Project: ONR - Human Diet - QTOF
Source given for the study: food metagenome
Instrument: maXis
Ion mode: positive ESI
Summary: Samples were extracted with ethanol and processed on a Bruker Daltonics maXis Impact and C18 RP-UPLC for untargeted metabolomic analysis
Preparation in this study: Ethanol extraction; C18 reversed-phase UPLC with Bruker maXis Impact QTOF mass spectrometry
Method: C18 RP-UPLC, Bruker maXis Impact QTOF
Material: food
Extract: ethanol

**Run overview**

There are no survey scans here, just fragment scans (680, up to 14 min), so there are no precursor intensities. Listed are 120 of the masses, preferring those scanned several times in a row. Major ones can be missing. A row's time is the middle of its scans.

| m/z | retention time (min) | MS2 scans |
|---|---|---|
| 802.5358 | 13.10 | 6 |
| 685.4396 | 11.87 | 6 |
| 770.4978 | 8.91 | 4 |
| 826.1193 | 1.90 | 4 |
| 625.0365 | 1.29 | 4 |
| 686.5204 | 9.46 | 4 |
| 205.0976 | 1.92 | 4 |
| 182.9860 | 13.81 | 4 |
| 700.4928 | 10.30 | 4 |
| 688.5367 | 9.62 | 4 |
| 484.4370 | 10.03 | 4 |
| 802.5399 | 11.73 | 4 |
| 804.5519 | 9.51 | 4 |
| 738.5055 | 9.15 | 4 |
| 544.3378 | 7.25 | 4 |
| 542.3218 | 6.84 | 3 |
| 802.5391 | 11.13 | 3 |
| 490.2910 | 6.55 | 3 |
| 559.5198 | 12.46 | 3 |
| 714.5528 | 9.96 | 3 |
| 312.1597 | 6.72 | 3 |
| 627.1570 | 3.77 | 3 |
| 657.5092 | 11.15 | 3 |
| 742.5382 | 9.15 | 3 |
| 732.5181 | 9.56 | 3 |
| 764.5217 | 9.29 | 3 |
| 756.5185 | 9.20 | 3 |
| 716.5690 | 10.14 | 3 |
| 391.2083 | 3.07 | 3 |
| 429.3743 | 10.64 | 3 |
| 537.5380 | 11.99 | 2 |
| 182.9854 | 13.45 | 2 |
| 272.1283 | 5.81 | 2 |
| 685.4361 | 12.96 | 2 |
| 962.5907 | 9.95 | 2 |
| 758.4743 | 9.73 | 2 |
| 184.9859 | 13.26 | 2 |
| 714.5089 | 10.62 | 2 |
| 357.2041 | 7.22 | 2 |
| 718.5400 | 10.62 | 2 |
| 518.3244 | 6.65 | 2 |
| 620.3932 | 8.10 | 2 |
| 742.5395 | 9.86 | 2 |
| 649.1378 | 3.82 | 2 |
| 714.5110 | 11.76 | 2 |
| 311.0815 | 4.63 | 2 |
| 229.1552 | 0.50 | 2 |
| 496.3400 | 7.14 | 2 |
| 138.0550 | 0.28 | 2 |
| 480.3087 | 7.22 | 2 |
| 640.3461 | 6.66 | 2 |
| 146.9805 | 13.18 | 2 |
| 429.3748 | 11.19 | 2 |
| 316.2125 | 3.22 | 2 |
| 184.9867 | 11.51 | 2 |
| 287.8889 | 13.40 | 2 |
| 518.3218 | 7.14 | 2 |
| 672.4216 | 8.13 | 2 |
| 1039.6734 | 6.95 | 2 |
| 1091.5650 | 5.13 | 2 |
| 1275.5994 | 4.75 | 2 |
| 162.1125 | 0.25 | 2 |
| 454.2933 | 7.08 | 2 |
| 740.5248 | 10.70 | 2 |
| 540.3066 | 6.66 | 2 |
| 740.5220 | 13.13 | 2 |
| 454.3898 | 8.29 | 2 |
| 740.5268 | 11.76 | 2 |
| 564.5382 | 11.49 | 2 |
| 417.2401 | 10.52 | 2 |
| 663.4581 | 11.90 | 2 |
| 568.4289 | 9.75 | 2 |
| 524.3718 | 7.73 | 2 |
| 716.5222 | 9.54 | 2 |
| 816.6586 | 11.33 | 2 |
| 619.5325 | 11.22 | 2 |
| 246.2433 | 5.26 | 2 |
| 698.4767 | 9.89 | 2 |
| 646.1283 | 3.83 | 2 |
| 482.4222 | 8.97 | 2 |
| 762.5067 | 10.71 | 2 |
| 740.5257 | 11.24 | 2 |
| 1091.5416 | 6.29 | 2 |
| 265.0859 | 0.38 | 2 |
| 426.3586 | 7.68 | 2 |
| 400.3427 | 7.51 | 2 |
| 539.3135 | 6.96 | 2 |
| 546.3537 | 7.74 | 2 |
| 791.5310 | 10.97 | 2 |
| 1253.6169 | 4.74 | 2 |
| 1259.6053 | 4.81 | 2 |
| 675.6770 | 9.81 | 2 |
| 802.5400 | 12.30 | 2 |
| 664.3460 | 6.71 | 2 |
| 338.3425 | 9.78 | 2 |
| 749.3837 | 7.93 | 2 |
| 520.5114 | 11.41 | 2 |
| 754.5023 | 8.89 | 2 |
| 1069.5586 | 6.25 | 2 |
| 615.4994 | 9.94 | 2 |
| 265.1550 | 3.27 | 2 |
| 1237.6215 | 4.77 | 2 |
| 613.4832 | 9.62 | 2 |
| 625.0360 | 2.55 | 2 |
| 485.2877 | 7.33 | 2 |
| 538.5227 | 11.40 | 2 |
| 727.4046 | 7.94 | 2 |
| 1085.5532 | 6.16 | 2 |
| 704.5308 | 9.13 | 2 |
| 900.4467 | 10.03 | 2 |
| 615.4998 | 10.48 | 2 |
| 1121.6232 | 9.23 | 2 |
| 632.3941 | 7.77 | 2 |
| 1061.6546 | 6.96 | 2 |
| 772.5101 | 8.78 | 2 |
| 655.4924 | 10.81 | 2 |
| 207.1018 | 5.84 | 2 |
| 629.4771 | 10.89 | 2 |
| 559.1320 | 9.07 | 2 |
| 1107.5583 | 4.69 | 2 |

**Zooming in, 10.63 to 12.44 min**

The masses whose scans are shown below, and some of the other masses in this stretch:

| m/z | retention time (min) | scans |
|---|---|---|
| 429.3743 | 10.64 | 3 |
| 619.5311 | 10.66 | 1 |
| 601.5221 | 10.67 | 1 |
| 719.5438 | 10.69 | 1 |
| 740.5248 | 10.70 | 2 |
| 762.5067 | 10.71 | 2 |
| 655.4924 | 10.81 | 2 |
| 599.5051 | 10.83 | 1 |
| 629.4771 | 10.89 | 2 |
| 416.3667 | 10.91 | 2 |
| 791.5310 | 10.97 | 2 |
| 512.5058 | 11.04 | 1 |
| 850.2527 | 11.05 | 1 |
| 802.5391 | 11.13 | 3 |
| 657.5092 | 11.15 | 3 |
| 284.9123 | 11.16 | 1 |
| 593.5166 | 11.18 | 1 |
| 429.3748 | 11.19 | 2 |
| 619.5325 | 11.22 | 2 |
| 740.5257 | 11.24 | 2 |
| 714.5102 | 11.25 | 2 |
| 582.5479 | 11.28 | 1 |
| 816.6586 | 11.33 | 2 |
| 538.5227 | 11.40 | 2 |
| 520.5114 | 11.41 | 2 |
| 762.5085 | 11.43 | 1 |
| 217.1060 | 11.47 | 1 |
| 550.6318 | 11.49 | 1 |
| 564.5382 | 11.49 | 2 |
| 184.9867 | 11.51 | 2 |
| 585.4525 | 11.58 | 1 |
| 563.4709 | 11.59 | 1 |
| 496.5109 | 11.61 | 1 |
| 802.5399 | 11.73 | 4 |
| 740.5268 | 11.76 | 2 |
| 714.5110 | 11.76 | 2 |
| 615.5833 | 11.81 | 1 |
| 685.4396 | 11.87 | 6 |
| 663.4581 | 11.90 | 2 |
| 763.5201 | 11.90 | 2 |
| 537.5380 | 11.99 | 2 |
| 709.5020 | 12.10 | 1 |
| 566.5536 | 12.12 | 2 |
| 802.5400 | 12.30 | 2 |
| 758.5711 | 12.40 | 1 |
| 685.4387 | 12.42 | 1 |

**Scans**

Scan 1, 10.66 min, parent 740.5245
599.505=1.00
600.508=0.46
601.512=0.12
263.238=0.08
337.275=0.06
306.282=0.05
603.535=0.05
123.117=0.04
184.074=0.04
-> Lipid: PE 36:4 (C41H74NO8P, [M+H]+).
Peak assignments:
m/z 603.535 C39H71O4+
m/z 599.505 C39H67O4+
m/z 337.275 C21H37O3+
m/z 263.238 C18H31O+

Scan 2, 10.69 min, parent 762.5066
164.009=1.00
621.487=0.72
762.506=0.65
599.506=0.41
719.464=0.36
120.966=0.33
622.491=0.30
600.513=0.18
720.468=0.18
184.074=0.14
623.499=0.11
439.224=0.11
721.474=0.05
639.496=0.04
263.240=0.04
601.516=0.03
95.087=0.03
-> Appears at about the same time as scan 1, and together they fit one molecule, C41H74NO8P, as [M+H]+ there and [M+Na]+ here. So this ion is probably C41H74NNaO8P+.
Peak assignments:
m/z 762.506 precursor
m/z 719.464 C39H69NaO8P+
m/z 621.487 C39H66NaO4+
m/z 599.506 C39H67O4+
m/z 164.009 C2H8NNaO4P+

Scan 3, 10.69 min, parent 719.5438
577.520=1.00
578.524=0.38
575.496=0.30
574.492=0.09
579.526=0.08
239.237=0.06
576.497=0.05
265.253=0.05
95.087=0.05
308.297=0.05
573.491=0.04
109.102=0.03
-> Best ion formula, uncertain: C39H77NO8P+. (p = 0.88) Likely class: Glycerophospholipids. The selected precursor is its M+1 isotope peak.

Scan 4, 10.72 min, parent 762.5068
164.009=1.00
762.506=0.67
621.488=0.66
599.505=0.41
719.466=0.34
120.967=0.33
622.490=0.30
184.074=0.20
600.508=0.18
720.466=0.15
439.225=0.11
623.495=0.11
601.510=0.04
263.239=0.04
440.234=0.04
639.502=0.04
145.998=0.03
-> Elutes with scan 1, and together they fit one molecule, C41H74NO8P, as [M+H]+ there and [M+Na]+ here. So this ion is probably C41H74NNaO8P+.
Peak assignments:
m/z 762.506 precursor
m/z 719.466 C39H69NaO8P+
m/z 599.505 C39H67O4+
m/z 439.225 C23H36O6P+
m/z 164.009 C2H8NNaO4P+

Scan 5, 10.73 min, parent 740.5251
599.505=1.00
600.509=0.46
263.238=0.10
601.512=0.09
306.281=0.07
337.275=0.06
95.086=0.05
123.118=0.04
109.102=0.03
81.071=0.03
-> [M+H]+ of PE 36:4, C41H74NO8P (rule-based lipid annotation).
Peak assignments:
m/z 599.505 C39H67O4+
m/z 337.275 C21H37O3+
m/z 306.281 C20H36NO+
m/z 263.238 C18H31O+
m/z 123.118 C9H15+
m/z 95.086 C7H11+

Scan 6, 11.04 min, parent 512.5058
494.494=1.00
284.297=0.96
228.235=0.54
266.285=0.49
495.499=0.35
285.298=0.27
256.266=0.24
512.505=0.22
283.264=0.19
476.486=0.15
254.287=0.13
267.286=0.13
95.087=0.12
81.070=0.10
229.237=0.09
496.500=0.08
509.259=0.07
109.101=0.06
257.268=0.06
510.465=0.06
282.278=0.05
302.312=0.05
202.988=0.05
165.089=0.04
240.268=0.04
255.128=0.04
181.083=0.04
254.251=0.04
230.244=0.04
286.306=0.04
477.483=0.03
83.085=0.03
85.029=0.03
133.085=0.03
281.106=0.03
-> Best ion formula, uncertain: C32H66NO3+. A better scan would help confirm this.

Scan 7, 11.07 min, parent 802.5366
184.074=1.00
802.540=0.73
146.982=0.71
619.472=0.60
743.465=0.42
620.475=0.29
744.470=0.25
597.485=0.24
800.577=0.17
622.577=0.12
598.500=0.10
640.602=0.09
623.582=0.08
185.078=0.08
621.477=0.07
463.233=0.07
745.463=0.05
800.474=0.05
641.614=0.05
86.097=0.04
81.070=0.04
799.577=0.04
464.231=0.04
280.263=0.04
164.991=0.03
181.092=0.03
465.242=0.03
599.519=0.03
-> Ion formula C44H78NNaO8P+; adduct and structure open. (p = 0.94). Likely class: Glycerophospholipids.
Peak assignments:
m/z 802.540 precursor
m/z 744.470 C41H70NaO8P+•
m/z 743.465 C41H69NaO8P+
m/z 640.602 C43H78NO2+
m/z 622.577 C39H76NO4+
m/z 598.500 C42H64NO+
m/z 146.982 C2H5NaO4P+
m/z 86.097 C5H12N+

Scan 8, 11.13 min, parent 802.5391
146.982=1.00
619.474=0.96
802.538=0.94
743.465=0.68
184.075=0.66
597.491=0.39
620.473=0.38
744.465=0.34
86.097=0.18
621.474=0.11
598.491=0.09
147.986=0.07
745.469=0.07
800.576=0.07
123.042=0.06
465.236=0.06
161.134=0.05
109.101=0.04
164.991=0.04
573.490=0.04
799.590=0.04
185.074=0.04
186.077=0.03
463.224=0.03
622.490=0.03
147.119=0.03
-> Likely formula C44H78NO8P ([M+Na]+, ion C44H78NNaO8P+). (p = 0.91). Likely class: Glycerophospholipids.
Peak assignments:
m/z 802.538 precursor
m/z 743.465 C41H69NaO8P+
m/z 619.474 C41H63O4+
m/z 573.490 C37H65O4+
m/z 184.075 C12H10NO+
m/z 146.982 C2H5NaO4P+
m/z 123.042 C5H8NaO2+
m/z 109.101 C8H13+
m/z 86.097 C5H12N+

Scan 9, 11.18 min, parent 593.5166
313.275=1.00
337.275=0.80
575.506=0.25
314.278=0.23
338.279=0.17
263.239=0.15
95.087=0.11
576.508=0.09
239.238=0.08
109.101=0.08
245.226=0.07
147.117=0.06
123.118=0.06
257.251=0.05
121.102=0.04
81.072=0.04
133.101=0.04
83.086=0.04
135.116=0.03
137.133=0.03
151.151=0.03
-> Likely formula C37H68O5 ([M+H]+, ion C37H69O5+). (p = 1.00). Likely class: Glycerolipids.
Peak assignments:
m/z 575.506 C37H67O4+
m/z 337.275 C21H37O3+
m/z 313.275 C19H37O3+
m/z 245.226 C18H29+
m/z 239.238 C16H31O+
m/z 147.117 C11H15+
m/z 123.118 C9H15+
m/z 121.102 C9H13+
m/z 109.101 C8H13+
m/z 95.087 C7H11+

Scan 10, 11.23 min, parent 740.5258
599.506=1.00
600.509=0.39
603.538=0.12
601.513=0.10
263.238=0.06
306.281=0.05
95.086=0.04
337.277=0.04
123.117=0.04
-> Fragments are those of a phosphatidylethanolamine. Mass fits PE 36:4, C41H74NO8P, as [M+H]+.
Peak assignments:
m/z 599.506 C39H67O4+
m/z 263.238 C18H31O+
m/z 95.086 C7H11+

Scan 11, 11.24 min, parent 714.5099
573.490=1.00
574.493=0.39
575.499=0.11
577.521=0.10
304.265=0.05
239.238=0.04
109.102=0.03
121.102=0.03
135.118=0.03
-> Fragments are those of a phosphatidylethanolamine. Mass fits PE 34:3, C39H72NO8P, as [M+H]+.
Peak assignments:
m/z 577.521 C37H69O4+
m/z 573.490 C37H65O4+

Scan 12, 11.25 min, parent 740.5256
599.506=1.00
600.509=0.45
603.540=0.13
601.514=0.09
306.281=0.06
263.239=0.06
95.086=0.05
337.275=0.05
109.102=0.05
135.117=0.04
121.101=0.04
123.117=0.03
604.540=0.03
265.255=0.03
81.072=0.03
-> PE 36:4, C41H74NO8P, [M+H]+; phosphatidylethanolamine by its class-specific fragments.
Peak assignments:
m/z 599.506 C39H67O4+
m/z 337.275 C21H37O3+
m/z 306.281 C20H36NO+
m/z 109.102 C8H13+
m/z 95.086 C7H11+

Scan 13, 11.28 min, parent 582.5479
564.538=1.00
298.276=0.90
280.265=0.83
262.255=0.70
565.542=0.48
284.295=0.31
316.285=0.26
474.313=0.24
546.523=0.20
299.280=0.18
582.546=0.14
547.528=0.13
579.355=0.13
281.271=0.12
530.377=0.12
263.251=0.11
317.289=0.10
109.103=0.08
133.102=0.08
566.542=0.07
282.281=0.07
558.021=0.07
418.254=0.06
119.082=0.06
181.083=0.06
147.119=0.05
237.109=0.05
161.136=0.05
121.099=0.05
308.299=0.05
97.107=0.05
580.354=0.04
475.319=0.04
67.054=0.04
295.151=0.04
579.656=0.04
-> Ion formula C36H72NO4+; adduct and structure open.

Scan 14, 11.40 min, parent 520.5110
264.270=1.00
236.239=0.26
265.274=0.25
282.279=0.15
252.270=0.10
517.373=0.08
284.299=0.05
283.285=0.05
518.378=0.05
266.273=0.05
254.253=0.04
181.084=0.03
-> ceramide; Cer 18:1;O2/16:0; C34H67NO3; [M+H-H2O]+.

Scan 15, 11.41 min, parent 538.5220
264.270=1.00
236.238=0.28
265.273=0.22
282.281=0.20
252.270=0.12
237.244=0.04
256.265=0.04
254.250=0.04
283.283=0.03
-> Appears at about the same time as scan 14, and together they fit one molecule, C34H67NO3, as [M+H-H2O]+ there and [M+H]+ here. ceramide; Cer 18:1;O2/16:0; C34H67NO3; [M+H]+.
Peak assignments:
m/z 282.281 C18H36NO+
m/z 264.270 C18H34N+
m/z 252.270 C17H34N+
m/z 236.238 C16H30N+

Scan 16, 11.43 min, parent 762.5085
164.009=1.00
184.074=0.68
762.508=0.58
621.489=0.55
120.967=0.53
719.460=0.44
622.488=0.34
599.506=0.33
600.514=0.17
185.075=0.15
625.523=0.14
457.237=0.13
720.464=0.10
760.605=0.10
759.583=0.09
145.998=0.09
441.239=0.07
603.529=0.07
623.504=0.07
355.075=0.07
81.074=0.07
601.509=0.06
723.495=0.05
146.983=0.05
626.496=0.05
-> Ion formula C41H74NNaO8P+; adduct and structure open. (p = 0.95). Likely class: Glycerophospholipids.
Peak assignments:
m/z 762.508 precursor
m/z 599.506 C39H67O4+
m/z 457.237 C23H38O7P+
m/z 441.239 C21H39NaO6P+
m/z 164.009 C2H8NNaO4P+
m/z 146.983 C2H5NaO4P+
m/z 145.998 C2H6NNaO3P+

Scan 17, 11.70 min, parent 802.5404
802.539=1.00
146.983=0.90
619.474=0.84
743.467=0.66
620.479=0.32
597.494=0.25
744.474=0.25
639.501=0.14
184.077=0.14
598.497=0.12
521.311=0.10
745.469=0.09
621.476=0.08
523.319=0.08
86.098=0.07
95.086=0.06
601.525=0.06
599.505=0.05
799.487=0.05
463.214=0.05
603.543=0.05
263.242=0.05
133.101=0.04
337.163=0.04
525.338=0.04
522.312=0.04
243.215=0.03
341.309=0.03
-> [M+Na]+ of PC 36:5, C44H78NO8P. (p = 0.96).
Peak assignments:
m/z 802.539 precursor
m/z 639.501 C41H67O5+
m/z 619.474 C41H63O4+
m/z 599.505 C39H67O4+
m/z 184.077 C12H10NO+
m/z 146.983 C2H5NaO4P+
m/z 133.101 C10H13+
m/z 95.086 C7H11+

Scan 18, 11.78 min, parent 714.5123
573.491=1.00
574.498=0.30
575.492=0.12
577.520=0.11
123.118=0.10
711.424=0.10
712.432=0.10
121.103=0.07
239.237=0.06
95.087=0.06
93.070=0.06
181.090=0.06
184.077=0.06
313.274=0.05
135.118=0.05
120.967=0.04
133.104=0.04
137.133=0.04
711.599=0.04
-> Fragments with one fitting formula: 123.118 C9H15+, 93.070 C7H9+. Formula: undetermined. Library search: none.

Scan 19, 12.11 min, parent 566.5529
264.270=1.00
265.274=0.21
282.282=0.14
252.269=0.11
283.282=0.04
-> Best ion formula, uncertain: C36H72NO3+. This ion alone may not settle the call.

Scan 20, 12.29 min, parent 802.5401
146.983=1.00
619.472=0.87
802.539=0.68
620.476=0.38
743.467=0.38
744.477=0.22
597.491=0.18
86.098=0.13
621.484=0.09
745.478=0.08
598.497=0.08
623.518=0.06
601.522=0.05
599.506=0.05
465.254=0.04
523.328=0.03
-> [M+Na]+ of PC 36:5, C44H78NO8P. (p = 0.97).
Peak assignments:
m/z 802.539 precursor
m/z 601.522 C39H69O4+
m/z 599.506 C39H67O4+
m/z 597.491 C39H65O4+
m/z 146.983 C2H5NaO4P+

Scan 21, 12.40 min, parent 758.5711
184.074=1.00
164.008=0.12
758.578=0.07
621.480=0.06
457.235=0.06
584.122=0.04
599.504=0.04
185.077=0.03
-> PC 34:2, C42H80NO8P, [M+H]+; phosphatidylcholine by its class-specific fragments.
Peak assignments:
m/z 758.578 precursor
m/z 184.074 C5H15NO4P+

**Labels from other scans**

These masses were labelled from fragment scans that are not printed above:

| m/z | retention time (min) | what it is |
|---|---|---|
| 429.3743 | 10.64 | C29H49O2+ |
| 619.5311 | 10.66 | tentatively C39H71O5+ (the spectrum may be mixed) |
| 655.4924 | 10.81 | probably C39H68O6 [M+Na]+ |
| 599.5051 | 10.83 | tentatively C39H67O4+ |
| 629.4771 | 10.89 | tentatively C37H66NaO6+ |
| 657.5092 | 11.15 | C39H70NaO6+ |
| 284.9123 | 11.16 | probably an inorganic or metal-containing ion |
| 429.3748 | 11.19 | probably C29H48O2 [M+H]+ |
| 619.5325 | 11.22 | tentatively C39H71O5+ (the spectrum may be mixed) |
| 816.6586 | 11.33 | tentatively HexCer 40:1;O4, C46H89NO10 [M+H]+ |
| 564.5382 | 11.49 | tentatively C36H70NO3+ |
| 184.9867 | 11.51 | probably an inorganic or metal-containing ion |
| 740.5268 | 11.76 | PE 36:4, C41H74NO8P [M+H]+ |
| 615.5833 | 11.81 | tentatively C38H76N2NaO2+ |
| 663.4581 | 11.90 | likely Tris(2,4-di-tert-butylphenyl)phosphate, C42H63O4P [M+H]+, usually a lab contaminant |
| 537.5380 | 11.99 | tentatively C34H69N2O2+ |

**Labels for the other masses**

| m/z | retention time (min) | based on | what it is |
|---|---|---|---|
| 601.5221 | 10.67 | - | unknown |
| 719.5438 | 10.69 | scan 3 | perhaps an isotope peak of C39H77NO8P+ |
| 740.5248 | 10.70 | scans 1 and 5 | PE 36:4, C41H74NO8P [M+H]+ |
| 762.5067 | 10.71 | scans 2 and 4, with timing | probably [M+Na]+ of the molecule that gives 740.5248 (PE 36:4) |
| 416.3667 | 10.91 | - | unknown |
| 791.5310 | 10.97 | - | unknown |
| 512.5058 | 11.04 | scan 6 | tentatively C32H66NO3+ |
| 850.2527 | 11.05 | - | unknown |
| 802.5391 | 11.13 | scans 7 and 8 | probably C44H78NO8P [M+Na]+ |
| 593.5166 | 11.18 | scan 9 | probably C37H68O5 [M+H]+ |
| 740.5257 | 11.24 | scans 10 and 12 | PE 36:4, C41H74NO8P [M+H]+ |
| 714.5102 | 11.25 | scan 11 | PE 34:3, C39H72NO8P [M+H]+ |
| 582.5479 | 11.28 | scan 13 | probably C36H72NO4+ |
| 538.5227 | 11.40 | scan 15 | Cer 18:1;O2/16:0, C34H67NO3 [M+H]+ |
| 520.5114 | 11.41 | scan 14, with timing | probably [M+H-H2O]+ of the molecule that gives 538.5227 (Cer 18:1;O2/16:0) |
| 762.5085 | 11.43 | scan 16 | C41H74NNaO8P+ |
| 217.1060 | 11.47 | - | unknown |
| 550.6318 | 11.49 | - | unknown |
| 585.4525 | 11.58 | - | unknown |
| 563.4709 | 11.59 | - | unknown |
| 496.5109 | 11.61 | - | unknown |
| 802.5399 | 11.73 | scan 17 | PC 36:5, C44H78NO8P [M+Na]+ |
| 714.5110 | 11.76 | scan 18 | unknown |
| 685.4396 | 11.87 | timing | probably [M+Na]+ of the molecule that gives 663.4581 (likely Tris(2,4-di-tert-butylphenyl)phosphate), usually a lab contaminant |
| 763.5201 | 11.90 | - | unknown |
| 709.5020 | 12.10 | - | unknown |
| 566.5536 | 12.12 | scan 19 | tentatively C36H72NO3+ |
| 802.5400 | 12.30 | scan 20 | PC 36:5, C44H78NO8P [M+Na]+ |
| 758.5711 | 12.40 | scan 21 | PC 34:2, C42H80NO8P [M+H]+ |
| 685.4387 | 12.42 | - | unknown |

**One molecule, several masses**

- At 10.70 min, 2 masses probably come from one molecule, PE 36:4 (C41H74NO8P): 740.5248 [M+H]+ and 762.5067 [M+Na]+.
- At 11.40 min, 2 masses probably come from one molecule, Cer 18:1;O2/16:0 (C34H67NO3): 538.5227 [M+H]+ and 520.5114 [M+H-H2O]+.
- At 11.90 min, 2 masses probably come from one molecule, likely Tris(2,4-di-tert-butylphenyl)phosphate (C42H63O4P), usually a lab contaminant: 663.4581 [M+H]+ and 685.4396 [M+Na]+.